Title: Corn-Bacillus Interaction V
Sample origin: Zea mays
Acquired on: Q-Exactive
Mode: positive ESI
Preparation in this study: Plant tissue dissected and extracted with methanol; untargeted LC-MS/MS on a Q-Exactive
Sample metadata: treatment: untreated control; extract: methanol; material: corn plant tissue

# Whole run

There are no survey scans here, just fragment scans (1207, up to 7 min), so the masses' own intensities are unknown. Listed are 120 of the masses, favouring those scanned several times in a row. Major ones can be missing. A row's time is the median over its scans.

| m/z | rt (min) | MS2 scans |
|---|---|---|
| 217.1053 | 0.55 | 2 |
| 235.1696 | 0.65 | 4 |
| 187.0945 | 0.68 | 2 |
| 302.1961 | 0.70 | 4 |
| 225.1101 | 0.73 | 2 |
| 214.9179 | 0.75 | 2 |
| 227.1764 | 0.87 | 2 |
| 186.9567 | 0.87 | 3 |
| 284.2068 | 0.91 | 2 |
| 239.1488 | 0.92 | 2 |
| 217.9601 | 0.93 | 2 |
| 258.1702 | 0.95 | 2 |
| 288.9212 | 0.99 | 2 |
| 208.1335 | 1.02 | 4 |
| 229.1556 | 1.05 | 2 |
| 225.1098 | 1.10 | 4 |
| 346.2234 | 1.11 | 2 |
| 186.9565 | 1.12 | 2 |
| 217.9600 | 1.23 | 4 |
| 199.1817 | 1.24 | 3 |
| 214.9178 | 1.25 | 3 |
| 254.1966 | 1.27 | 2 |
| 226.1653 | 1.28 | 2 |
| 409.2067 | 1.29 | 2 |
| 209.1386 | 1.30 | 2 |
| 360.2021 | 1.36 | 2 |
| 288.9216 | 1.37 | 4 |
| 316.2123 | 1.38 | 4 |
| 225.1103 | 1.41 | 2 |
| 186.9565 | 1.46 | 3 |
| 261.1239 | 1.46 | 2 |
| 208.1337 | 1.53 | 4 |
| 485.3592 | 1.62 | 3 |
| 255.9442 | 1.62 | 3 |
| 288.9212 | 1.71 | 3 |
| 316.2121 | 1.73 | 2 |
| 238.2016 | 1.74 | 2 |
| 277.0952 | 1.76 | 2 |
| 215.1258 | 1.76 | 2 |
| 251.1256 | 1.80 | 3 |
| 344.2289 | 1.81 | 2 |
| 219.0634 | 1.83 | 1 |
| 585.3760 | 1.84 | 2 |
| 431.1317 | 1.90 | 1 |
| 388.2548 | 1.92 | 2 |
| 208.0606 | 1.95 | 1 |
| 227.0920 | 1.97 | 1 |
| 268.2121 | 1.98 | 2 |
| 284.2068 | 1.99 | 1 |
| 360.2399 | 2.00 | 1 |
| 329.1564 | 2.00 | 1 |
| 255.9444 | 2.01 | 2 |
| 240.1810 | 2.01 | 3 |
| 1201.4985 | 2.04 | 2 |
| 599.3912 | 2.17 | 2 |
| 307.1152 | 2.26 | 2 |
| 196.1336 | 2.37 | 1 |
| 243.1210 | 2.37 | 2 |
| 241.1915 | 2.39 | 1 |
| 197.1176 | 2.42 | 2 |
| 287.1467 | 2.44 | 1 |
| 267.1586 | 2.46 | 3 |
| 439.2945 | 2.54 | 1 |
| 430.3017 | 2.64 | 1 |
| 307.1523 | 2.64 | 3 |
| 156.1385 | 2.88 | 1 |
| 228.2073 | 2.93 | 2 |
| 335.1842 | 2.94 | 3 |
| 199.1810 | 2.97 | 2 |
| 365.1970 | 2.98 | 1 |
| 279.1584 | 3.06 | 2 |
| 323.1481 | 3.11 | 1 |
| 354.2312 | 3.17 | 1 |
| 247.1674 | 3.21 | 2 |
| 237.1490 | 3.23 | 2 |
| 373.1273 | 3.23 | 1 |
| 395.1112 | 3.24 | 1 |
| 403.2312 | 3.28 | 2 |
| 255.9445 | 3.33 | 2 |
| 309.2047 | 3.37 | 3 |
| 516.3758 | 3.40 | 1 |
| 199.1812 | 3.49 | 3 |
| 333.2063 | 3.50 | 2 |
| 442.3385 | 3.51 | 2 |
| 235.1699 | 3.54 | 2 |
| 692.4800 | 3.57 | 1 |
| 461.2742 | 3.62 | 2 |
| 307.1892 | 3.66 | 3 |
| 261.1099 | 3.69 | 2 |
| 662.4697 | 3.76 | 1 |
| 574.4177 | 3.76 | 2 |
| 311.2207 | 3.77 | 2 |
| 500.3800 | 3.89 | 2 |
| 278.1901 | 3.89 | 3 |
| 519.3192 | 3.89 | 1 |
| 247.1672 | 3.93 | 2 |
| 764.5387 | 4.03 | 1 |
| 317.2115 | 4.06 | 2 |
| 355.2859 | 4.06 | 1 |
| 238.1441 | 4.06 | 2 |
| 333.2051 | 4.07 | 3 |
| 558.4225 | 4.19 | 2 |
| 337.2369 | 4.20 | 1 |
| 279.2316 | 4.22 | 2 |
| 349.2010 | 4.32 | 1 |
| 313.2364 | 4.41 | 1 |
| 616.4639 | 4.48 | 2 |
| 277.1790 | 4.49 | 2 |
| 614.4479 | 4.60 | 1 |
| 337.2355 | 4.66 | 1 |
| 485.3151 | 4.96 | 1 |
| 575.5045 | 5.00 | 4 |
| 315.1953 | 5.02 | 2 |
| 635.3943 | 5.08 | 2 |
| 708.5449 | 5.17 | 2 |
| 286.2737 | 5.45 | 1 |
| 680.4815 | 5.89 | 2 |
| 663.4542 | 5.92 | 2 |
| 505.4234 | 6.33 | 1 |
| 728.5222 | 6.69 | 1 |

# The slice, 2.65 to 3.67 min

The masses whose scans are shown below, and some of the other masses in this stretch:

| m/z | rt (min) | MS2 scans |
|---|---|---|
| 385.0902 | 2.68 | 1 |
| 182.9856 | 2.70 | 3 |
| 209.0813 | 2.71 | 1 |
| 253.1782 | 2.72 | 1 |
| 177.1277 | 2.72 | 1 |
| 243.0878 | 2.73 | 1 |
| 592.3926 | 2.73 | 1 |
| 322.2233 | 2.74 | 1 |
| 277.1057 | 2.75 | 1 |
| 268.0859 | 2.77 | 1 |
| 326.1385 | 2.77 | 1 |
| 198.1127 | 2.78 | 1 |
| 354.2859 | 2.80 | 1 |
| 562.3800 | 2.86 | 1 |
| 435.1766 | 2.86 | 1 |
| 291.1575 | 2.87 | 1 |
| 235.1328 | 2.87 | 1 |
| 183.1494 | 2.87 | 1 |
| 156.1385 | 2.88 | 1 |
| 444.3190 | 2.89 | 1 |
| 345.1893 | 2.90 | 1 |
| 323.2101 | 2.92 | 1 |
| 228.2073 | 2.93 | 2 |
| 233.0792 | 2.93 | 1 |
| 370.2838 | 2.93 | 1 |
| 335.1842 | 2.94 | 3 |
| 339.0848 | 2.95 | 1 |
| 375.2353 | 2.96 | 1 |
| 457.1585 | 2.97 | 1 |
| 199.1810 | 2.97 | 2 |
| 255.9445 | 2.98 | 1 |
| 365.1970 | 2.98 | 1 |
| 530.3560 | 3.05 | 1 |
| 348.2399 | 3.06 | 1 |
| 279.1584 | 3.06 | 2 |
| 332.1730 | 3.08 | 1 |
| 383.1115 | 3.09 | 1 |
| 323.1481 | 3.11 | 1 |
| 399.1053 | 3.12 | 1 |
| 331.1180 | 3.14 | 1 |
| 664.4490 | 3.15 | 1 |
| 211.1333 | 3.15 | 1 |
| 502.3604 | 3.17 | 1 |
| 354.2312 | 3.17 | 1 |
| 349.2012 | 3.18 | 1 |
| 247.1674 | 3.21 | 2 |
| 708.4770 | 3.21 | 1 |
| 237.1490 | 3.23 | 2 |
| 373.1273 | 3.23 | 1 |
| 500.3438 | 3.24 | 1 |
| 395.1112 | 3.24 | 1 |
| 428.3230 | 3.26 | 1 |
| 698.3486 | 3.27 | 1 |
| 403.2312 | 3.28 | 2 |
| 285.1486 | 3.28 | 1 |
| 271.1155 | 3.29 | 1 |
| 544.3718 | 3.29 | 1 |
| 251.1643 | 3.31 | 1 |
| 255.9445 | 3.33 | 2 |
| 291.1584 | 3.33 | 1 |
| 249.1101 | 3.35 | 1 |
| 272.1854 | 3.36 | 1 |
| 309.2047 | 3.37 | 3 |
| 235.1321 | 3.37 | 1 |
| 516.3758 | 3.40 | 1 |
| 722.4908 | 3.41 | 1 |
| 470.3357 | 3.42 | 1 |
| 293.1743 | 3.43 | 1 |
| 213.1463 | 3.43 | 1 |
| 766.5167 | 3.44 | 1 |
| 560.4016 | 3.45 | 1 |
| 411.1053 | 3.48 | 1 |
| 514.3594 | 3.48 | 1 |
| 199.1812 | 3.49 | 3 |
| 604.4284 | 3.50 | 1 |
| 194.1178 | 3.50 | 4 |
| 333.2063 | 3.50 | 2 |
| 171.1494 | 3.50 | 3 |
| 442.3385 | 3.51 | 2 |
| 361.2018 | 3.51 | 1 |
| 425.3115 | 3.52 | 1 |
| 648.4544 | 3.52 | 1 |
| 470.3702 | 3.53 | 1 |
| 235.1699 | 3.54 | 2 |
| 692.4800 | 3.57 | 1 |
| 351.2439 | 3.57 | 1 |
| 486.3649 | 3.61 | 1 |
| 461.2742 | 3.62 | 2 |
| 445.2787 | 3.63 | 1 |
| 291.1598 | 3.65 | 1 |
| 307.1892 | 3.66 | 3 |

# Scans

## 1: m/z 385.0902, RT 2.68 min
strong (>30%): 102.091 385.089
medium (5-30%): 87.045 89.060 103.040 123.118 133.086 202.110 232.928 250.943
Composition C18H18NaO8+; not identified further. This ion alone may not settle the call.

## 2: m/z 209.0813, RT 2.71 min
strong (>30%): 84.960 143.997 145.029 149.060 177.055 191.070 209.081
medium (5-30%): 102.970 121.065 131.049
Composition C11H13O4+; not identified further. Confidence 1.00.
Peak formulas, by exact mass:
- 121.065 C8H9O+
- 131.049 C9H7O+
- 145.029 C9H5O2+
- 149.060 C9H9O2+
- 177.055 C10H9O3+
- 191.070 C11H11O3+
- 209.081 C11H13O4+ precursor

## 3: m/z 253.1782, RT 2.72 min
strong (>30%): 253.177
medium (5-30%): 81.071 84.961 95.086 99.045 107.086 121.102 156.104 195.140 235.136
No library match. No formula scored well.

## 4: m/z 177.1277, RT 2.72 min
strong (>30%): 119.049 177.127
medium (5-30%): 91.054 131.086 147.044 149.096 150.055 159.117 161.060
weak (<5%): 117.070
Ion C12H17O+, likely [M+H]+ of C12H16O; structure open. Confidence 0.82.
Peak formulas, by exact mass:
- 91.054 C7H7+
- 117.070 C9H9+
- 119.049 C8H7O+
- 131.086 C10H11+
- 149.096 C10H13O+
- 159.117 C12H15+
- 177.127 C12H17O+ precursor

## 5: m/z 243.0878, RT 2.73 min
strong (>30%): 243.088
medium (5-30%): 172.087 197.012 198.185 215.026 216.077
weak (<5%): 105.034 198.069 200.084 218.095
Likely lumichrome, Cc1cc2nc3[nH]c(=O)[nH]c(=O)c3nc2cc1C (C12H10N4O2, [M+H]+). Confidence 0.85. Likely class: Pteridines and derivatives.
Peak formulas, by exact mass:
- 105.034 C7H5O+
- 172.087 C10H10N3+
- 216.077 C11H10N3O2+
- 243.088 C12H11N4O2+ precursor
Possible structures for C12H10N4O2 [M+H]+ (probability):
- lumichrome, Cc1cc2nc3[nH]c(=O)[nH]c(=O)c3nc2cc1C 0.85
- other 0.15

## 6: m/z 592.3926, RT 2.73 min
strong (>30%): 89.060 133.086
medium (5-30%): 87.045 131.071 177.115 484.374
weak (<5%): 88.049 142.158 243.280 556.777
Tentative composition C26H58NO13+. Confidence 0.77. Likely class: Organooxygen compounds.
Peak formulas, by exact mass:
- 87.045 C4H7O2+
- 89.060 C4H9O2+
- 131.071 C6H11O3+
- 133.086 C6H13O3+
- 177.115 C11H15NO+•

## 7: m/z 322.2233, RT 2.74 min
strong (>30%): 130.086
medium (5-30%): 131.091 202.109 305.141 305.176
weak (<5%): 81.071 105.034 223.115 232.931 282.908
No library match. Tentative formulas, best first: C15H32NO6+ 0.29.

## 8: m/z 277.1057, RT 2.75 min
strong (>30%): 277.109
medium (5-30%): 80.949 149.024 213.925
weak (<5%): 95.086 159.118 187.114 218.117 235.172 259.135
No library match. No formula scored well. By mass alone: 95.086 C7H11+.

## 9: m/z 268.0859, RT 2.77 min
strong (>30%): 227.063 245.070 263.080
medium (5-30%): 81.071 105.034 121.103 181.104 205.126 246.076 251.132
Likely metal adduct ion. Confidence 0.55.

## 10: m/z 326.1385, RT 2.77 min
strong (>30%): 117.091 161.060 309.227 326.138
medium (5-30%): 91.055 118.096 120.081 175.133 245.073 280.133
Ion C19H20NO4+, likely [M+H]+ of C19H19NO4; structure open. Confidence 0.84. Likely class: Carboxylic acids and derivatives.
Peak formulas, by exact mass:
- 91.055 C7H7+
- 117.091 C6H13O2+
- 120.081 C8H10N+
- 161.060 C10H9O2+
- 280.133 C18H18NO2+
- 326.138 C19H20NO4+ precursor

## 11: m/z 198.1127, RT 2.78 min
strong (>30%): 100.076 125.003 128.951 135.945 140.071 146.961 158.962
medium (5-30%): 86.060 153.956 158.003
Tentative composition C10H16NO3+. This spectrum alone may not be enough to confirm it. Some main peaks are unassigned, so the spectrum may be mixed.

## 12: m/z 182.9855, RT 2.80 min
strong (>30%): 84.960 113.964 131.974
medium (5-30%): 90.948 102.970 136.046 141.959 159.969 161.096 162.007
Likely inorganic or metal-containing ion. Confidence 0.80.

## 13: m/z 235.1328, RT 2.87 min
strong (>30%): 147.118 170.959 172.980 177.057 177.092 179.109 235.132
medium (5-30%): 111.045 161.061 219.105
Tentative composition C14H19O3+.

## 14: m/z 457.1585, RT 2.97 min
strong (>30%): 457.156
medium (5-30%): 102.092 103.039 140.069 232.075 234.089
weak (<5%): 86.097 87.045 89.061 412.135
Tentative composition C21H26N2NaO8+. This ion alone may not settle the call. Confidence 0.69.
Peak formulas, by exact mass:
- 86.097 C5H12N+
- 87.045 C4H7O2+
- 89.061 C4H9O2+
- 102.092 C5H12NO+
- 103.039 C4H7O3+
- 140.069 C5H11NNaO2+
- 232.075 C16H10NO+
- 234.089 C14H13NNaO+
- 412.135 C20H23NNaO7+
- 457.156 C21H26N2NaO8+ precursor

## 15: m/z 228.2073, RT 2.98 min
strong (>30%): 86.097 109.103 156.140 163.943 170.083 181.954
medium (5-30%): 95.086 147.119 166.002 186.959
Tentative composition C12H26N3O+. A better scan would help confirm this.

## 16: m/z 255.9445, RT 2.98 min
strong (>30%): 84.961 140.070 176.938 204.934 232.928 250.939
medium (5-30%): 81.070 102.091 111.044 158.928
Likely inorganic or metal-containing ion. Confidence 0.80.

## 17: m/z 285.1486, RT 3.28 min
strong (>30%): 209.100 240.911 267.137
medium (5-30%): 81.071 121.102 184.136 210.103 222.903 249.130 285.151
Ion C18H21O3+, likely [M+H]+ of C18H20O3; structure open. Some main peaks are unassigned, so the spectrum may be mixed.

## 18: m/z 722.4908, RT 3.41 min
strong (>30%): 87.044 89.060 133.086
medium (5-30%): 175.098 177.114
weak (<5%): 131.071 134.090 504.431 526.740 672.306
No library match. No formula scored well. By mass alone: 89.060 C4H9O2+, 87.044 C4H7O2+. Often a marker: 89.060 (polyethylene glycol unit); isomers are possible.

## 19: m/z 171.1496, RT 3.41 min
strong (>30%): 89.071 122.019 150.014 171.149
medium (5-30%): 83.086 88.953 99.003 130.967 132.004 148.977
Tentative composition C9H19N2O+. This spectrum alone may not be enough to confirm it. Some main peaks are unassigned, so the spectrum may be mixed.

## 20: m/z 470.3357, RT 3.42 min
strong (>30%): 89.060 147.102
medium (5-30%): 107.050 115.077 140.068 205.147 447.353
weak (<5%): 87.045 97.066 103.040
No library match. No formula scored well. By mass alone: 107.050 C7H7O+, 89.060 C4H9O2+. Often a marker: 89.060 (polyethylene glycol unit); isomers are possible.

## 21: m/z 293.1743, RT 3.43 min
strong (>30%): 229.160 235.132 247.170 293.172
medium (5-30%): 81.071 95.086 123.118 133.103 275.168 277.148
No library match. No formula scored well. Neutral losses: CH2O2 to 247.170. By mass alone: 95.086 C7H11+, 81.071 C6H9+.

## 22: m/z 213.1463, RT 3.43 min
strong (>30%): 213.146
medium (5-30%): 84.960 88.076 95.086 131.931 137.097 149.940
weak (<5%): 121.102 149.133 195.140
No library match. No formula scored well. By mass alone: 137.097 C9H13O+.

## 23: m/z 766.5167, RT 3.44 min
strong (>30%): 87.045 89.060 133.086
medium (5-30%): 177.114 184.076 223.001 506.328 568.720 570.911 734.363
Tentative composition C35H76NO16+. Confidence 0.85. Likely class: Organooxygen compounds. A better scan would help confirm this.
Peak formulas, by exact mass:
- 87.045 C4H7O2+
- 89.060 C4H9O2+
- 133.086 C6H13O3+
- 177.114 C11H15NO+•
- 184.076 C12H10NO+

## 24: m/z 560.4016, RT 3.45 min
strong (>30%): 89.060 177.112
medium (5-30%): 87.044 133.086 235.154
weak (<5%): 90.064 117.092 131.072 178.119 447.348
Ion C26H58NO11+, likely [M+NH4]+ of C26H54O11; structure open. Confidence 0.79. Likely class: Organooxygen compounds.
Peak formulas, by exact mass:
- 87.044 C4H7O2+
- 89.060 C4H9O2+
- 133.086 C6H13O3+
- 177.112 C8H17O4+
- 235.154 C11H23O5+
Possible structures for C26H54O11 [M+NH4]+ (probability):
- CC(CO)OCC(C)OCC(C)OCC(C)OCC(C)OCC(C)OCCOCCOCCOCCO (in silico) 0.12
- CC(O)COC(C)COC(C)COC(C)COC(C)COC(C)COCCOCCOCCOCCO (in silico) 0.04
- other 0.84

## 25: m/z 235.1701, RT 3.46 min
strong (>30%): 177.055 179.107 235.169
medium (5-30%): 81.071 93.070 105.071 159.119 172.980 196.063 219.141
Ion C15H23O2+, likely [M+H]+ of C15H22O2; structure open.

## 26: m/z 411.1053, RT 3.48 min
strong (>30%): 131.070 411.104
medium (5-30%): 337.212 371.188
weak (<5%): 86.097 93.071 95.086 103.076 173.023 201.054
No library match. No formula scored well. By mass alone: 103.076 C5H11O2+, 95.086 C7H11+, 93.071 C7H9+, 86.097 C5H12N+.

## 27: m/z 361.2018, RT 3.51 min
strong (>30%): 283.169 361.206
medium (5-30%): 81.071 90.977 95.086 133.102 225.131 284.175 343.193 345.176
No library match. No formula scored well. By mass alone: 95.086 C7H11+, 81.071 C6H9+.

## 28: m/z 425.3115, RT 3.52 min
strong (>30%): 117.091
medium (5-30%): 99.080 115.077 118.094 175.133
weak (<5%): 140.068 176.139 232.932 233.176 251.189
[M+H]+ of C21H44O8; best candidate, uncertain: PPG (7), CC(O)COC(C)COC(C)COC(C)COC(C)COC(C)COC(C)CO. Confidence 0.68. Likely class: Organooxygen compounds.
Peak formulas, by exact mass:
- 99.080 C6H11O+
- 117.091 C6H13O2+
- 175.133 C9H19O3+
- 233.176 C12H25O4+
Possible structures for C21H44O8 [M+H]+ (probability):
- PPG (7), CC(O)COC(C)COC(C)COC(C)COC(C)COC(C)COC(C)CO 0.68
- CC(O)COCC(C)OCC(C)OCC(C)OCC(C)OCC(C)OCC(C)O 0.07
- OCCCOCCCOCCCOCCCOCCCOCCCOCCCO 0.06
- other 0.19

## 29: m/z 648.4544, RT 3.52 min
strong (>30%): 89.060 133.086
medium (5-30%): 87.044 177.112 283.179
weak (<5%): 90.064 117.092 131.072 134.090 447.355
Ion C30H66NO13+, likely [M+NH4]+ of C30H62O13; structure open. Confidence 0.78. Likely class: Organooxygen compounds.
Peak formulas, by exact mass:
- 87.044 C4H7O2+
- 89.060 C4H9O2+
- 133.086 C6H13O3+
- 177.112 C8H17O4+
Possible structures for C30H62O13 [M+NH4]+ (probability):
- CC(CO)OCC(C)OCC(C)OCC(C)OCC(C)OCC(C)OCCOCCOCCOCCOCCOCCO (in silico) 0.10
- CCCCCCOCCOCCOCCOCCOCCOCCOCCOCCOCCOCCOCCOCCO 0.03
- other 0.87

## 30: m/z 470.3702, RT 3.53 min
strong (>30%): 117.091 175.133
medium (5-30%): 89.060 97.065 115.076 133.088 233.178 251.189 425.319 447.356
Ion C23H52NO8+, likely [M+NH4]+ of C23H48O8; structure open. A better scan would help confirm this. Confidence 0.74.
Peak formulas, by exact mass:
- 89.060 C4H9O2+
- 97.065 C6H9O+
- 115.076 C6H11O2+
- 117.091 C6H13O2+
- 175.133 C9H19O3+
- 233.178 C15H23NO+•
Possible structures for C23H48O8 [M+NH4]+ (probability):
- CCOCC(C)OCC(C)OCC(C)OCC(C)OCC(C)OCC(C)OCC(C)O 0.26
- CCOC(C)COC(C)COC(C)COC(C)COC(C)COC(C)COC(C)CO 0.07
- COCC(C)OCC(C)OCC(C)OCC(C)OCC(C)OCC(C)OCC(C)OC 0.03
- other 0.64

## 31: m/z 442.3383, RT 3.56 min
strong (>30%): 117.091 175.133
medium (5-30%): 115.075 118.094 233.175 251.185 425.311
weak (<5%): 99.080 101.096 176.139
Comes out with scan 28, and together they fit one molecule, C21H44O8, as [M+H]+ there and [M+NH4]+ here. Likely PPG (7), CC(O)COC(C)COC(C)COC(C)COC(C)COC(C)COC(C)CO (C21H44O8, [M+NH4]+). Confidence 0.76. Likely class: Organooxygen compounds.
Peak formulas, by exact mass:
- 99.080 C6H11O+
- 101.096 C6H13O+
- 115.075 C6H11O2+
- 117.091 C6H13O2+
- 175.133 C9H19O3+
- 233.175 C12H25O4+
- 251.185 C12H27O5+
- 425.311 C21H45O8+
Possible structures for C21H44O8 [M+NH4]+ (probability):
- PPG (7), CC(O)COC(C)COC(C)COC(C)COC(C)COC(C)COC(C)CO 0.76
- CC(O)COCC(C)OCC(C)OCC(C)OCC(C)OCC(C)OCC(C)O 0.04
- other 0.20

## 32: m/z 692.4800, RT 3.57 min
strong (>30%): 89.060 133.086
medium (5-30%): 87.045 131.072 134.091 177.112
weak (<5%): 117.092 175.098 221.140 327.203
Tentative composition C32H70NO14+. Confidence 0.67. Likely class: Organooxygen compounds.
Peak formulas, by exact mass:
- 87.045 C4H7O2+
- 89.060 C4H9O2+
- 133.086 C6H13O3+
- 177.112 C8H17O4+
Possible structures for C32H66O14 [M+NH4]+ (probability):
- CC(CO)OCC(C)OCC(C)OCC(C)OCC(C)OCC(C)OCCOCCOCCOCCOCCOCCOCCO (in silico) 0.10
- other 0.90

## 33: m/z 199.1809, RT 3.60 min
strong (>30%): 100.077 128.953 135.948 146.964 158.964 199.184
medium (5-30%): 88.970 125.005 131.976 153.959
Tentative composition C11H23N2O+. This spectrum alone may not be enough to confirm it. Some main peaks are unassigned, so the spectrum may be mixed.

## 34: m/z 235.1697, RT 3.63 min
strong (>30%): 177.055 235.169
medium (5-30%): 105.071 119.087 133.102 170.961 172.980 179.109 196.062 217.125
Composition C15H23O2+; not identified further. A better scan would help confirm this.

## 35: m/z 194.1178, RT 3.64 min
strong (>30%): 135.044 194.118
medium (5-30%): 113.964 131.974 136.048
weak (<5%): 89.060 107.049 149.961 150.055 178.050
Tentative composition C11H16NO2+. Confidence 0.79.
Peak formulas, by exact mass:
- 107.049 C7H7O+
- 135.044 C8H7O2+
- 150.055 C8H8NO2+
- 194.118 C11H16NO2+ precursor

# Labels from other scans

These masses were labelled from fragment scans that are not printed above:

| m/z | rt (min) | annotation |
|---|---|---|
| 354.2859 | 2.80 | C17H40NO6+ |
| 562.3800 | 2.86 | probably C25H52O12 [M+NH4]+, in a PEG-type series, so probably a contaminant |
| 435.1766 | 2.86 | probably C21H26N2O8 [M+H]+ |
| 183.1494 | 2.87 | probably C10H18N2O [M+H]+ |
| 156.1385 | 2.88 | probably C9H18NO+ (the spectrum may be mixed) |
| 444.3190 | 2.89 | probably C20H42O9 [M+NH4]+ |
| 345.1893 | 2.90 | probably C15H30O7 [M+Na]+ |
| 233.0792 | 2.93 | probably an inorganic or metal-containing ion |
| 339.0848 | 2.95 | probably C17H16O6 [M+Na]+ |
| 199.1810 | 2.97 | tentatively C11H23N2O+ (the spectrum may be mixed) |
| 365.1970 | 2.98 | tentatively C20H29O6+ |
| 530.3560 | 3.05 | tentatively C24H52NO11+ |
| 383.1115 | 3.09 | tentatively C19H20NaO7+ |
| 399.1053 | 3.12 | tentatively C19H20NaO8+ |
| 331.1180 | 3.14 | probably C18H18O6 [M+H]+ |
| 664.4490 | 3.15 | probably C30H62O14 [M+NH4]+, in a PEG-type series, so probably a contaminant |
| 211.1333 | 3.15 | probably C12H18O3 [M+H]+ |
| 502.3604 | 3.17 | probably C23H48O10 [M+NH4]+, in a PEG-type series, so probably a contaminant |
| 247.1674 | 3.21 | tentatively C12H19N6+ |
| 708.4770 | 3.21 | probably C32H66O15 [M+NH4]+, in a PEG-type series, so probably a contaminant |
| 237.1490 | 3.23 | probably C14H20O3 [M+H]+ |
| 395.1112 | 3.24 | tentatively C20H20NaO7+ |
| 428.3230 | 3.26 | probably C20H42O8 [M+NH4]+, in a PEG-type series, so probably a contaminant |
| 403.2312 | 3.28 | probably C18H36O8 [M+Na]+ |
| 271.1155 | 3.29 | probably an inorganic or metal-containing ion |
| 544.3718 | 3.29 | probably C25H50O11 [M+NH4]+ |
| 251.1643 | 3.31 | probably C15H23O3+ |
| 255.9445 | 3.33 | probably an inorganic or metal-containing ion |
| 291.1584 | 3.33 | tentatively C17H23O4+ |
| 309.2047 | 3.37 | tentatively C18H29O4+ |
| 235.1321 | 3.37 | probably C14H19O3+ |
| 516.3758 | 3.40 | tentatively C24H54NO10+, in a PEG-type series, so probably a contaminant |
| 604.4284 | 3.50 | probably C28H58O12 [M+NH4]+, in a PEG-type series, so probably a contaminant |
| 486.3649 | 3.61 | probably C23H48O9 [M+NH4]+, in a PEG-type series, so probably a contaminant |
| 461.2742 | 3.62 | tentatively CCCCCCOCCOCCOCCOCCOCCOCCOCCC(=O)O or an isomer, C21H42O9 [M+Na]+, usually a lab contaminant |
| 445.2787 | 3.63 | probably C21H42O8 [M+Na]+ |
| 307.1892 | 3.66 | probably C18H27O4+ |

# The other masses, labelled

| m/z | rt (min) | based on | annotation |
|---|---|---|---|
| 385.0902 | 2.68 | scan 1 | probably C18H18NaO8+ |
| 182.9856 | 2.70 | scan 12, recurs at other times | probably an inorganic or metal-containing ion (perhaps background, or a peak's tail) |
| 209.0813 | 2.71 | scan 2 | C11H13O4+ |
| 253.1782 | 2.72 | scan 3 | unknown |
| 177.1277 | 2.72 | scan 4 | probably C12H16O [M+H]+ |
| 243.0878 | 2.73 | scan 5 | likely lumichrome, C12H10N4O2 [M+H]+ |
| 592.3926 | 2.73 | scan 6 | tentatively C26H58NO13+, in a PEG-type series, so probably a contaminant |
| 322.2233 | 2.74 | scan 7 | unknown |
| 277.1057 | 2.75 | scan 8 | unknown |
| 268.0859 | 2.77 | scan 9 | probably a metal adduct ion |
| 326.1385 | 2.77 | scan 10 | probably C19H19NO4 [M+H]+ |
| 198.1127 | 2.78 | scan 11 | tentatively C10H16NO3+ (the spectrum may be mixed) |
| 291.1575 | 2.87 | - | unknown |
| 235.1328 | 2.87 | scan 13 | tentatively C14H19O3+ |
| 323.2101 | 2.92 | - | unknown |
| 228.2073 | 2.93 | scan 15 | tentatively C12H26N3O+ |
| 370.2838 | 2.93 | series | likely an ethoxylated polymer, one of a series 44.026 Da apart in neutral mass |
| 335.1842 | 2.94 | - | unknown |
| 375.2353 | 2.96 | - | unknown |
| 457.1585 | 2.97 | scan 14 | tentatively C21H26N2NaO8+ |
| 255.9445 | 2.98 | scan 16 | probably an inorganic or metal-containing ion |
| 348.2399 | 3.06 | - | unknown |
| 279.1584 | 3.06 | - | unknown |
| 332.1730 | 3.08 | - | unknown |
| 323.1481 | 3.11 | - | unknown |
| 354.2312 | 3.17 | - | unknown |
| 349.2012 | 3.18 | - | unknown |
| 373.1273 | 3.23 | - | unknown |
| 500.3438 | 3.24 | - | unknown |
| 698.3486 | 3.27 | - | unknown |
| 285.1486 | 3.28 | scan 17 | probably C18H20O3 [M+H]+ (the spectrum may be mixed) |
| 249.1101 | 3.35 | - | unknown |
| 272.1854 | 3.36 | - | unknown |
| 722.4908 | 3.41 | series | likely an ethoxylated polymer, one of a series 44.026 Da apart in neutral mass |
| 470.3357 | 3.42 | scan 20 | unknown |
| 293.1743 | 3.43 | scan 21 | unknown |
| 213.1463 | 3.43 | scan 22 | unknown |
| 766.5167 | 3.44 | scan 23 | tentatively C35H76NO16+, in a PEG-type series, so probably a contaminant |
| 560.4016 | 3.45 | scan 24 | probably C26H54O11 [M+NH4]+, in a PEG-type series, so probably a contaminant |
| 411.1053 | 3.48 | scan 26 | unknown |
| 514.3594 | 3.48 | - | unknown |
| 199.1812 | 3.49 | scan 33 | tentatively C11H23N2O+ (the spectrum may be mixed) |
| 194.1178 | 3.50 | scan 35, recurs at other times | tentatively C11H16NO2+ (perhaps background, or a peak's tail) |
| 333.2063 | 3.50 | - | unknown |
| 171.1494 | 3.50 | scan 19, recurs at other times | tentatively C9H19N2O+ (the spectrum may be mixed) (perhaps background, or a peak's tail) |
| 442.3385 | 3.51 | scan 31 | likely PPG (7), C21H44O8 [M+NH4]+, usually a lab contaminant |
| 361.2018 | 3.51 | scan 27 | unknown |
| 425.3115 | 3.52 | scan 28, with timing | probably [M+H]+ of the molecule that gives 442.3385 (likely PPG (7)), usually a lab contaminant |
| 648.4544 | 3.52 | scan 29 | probably C30H62O13 [M+NH4]+, in a PEG-type series, so probably a contaminant |
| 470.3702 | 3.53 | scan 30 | probably C23H48O8 [M+NH4]+ |
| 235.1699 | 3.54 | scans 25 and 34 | probably C15H22O2 [M+H]+ |
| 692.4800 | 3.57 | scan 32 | tentatively C32H70NO14+, in a PEG-type series, so probably a contaminant |
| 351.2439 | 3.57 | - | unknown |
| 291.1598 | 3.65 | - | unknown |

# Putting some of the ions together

- At 3.51 min, 2 masses probably come from one molecule, likely PPG (7) (C21H44O8), usually a lab contaminant: 442.3385 [M+NH4]+ and 425.3115 [M+H]+.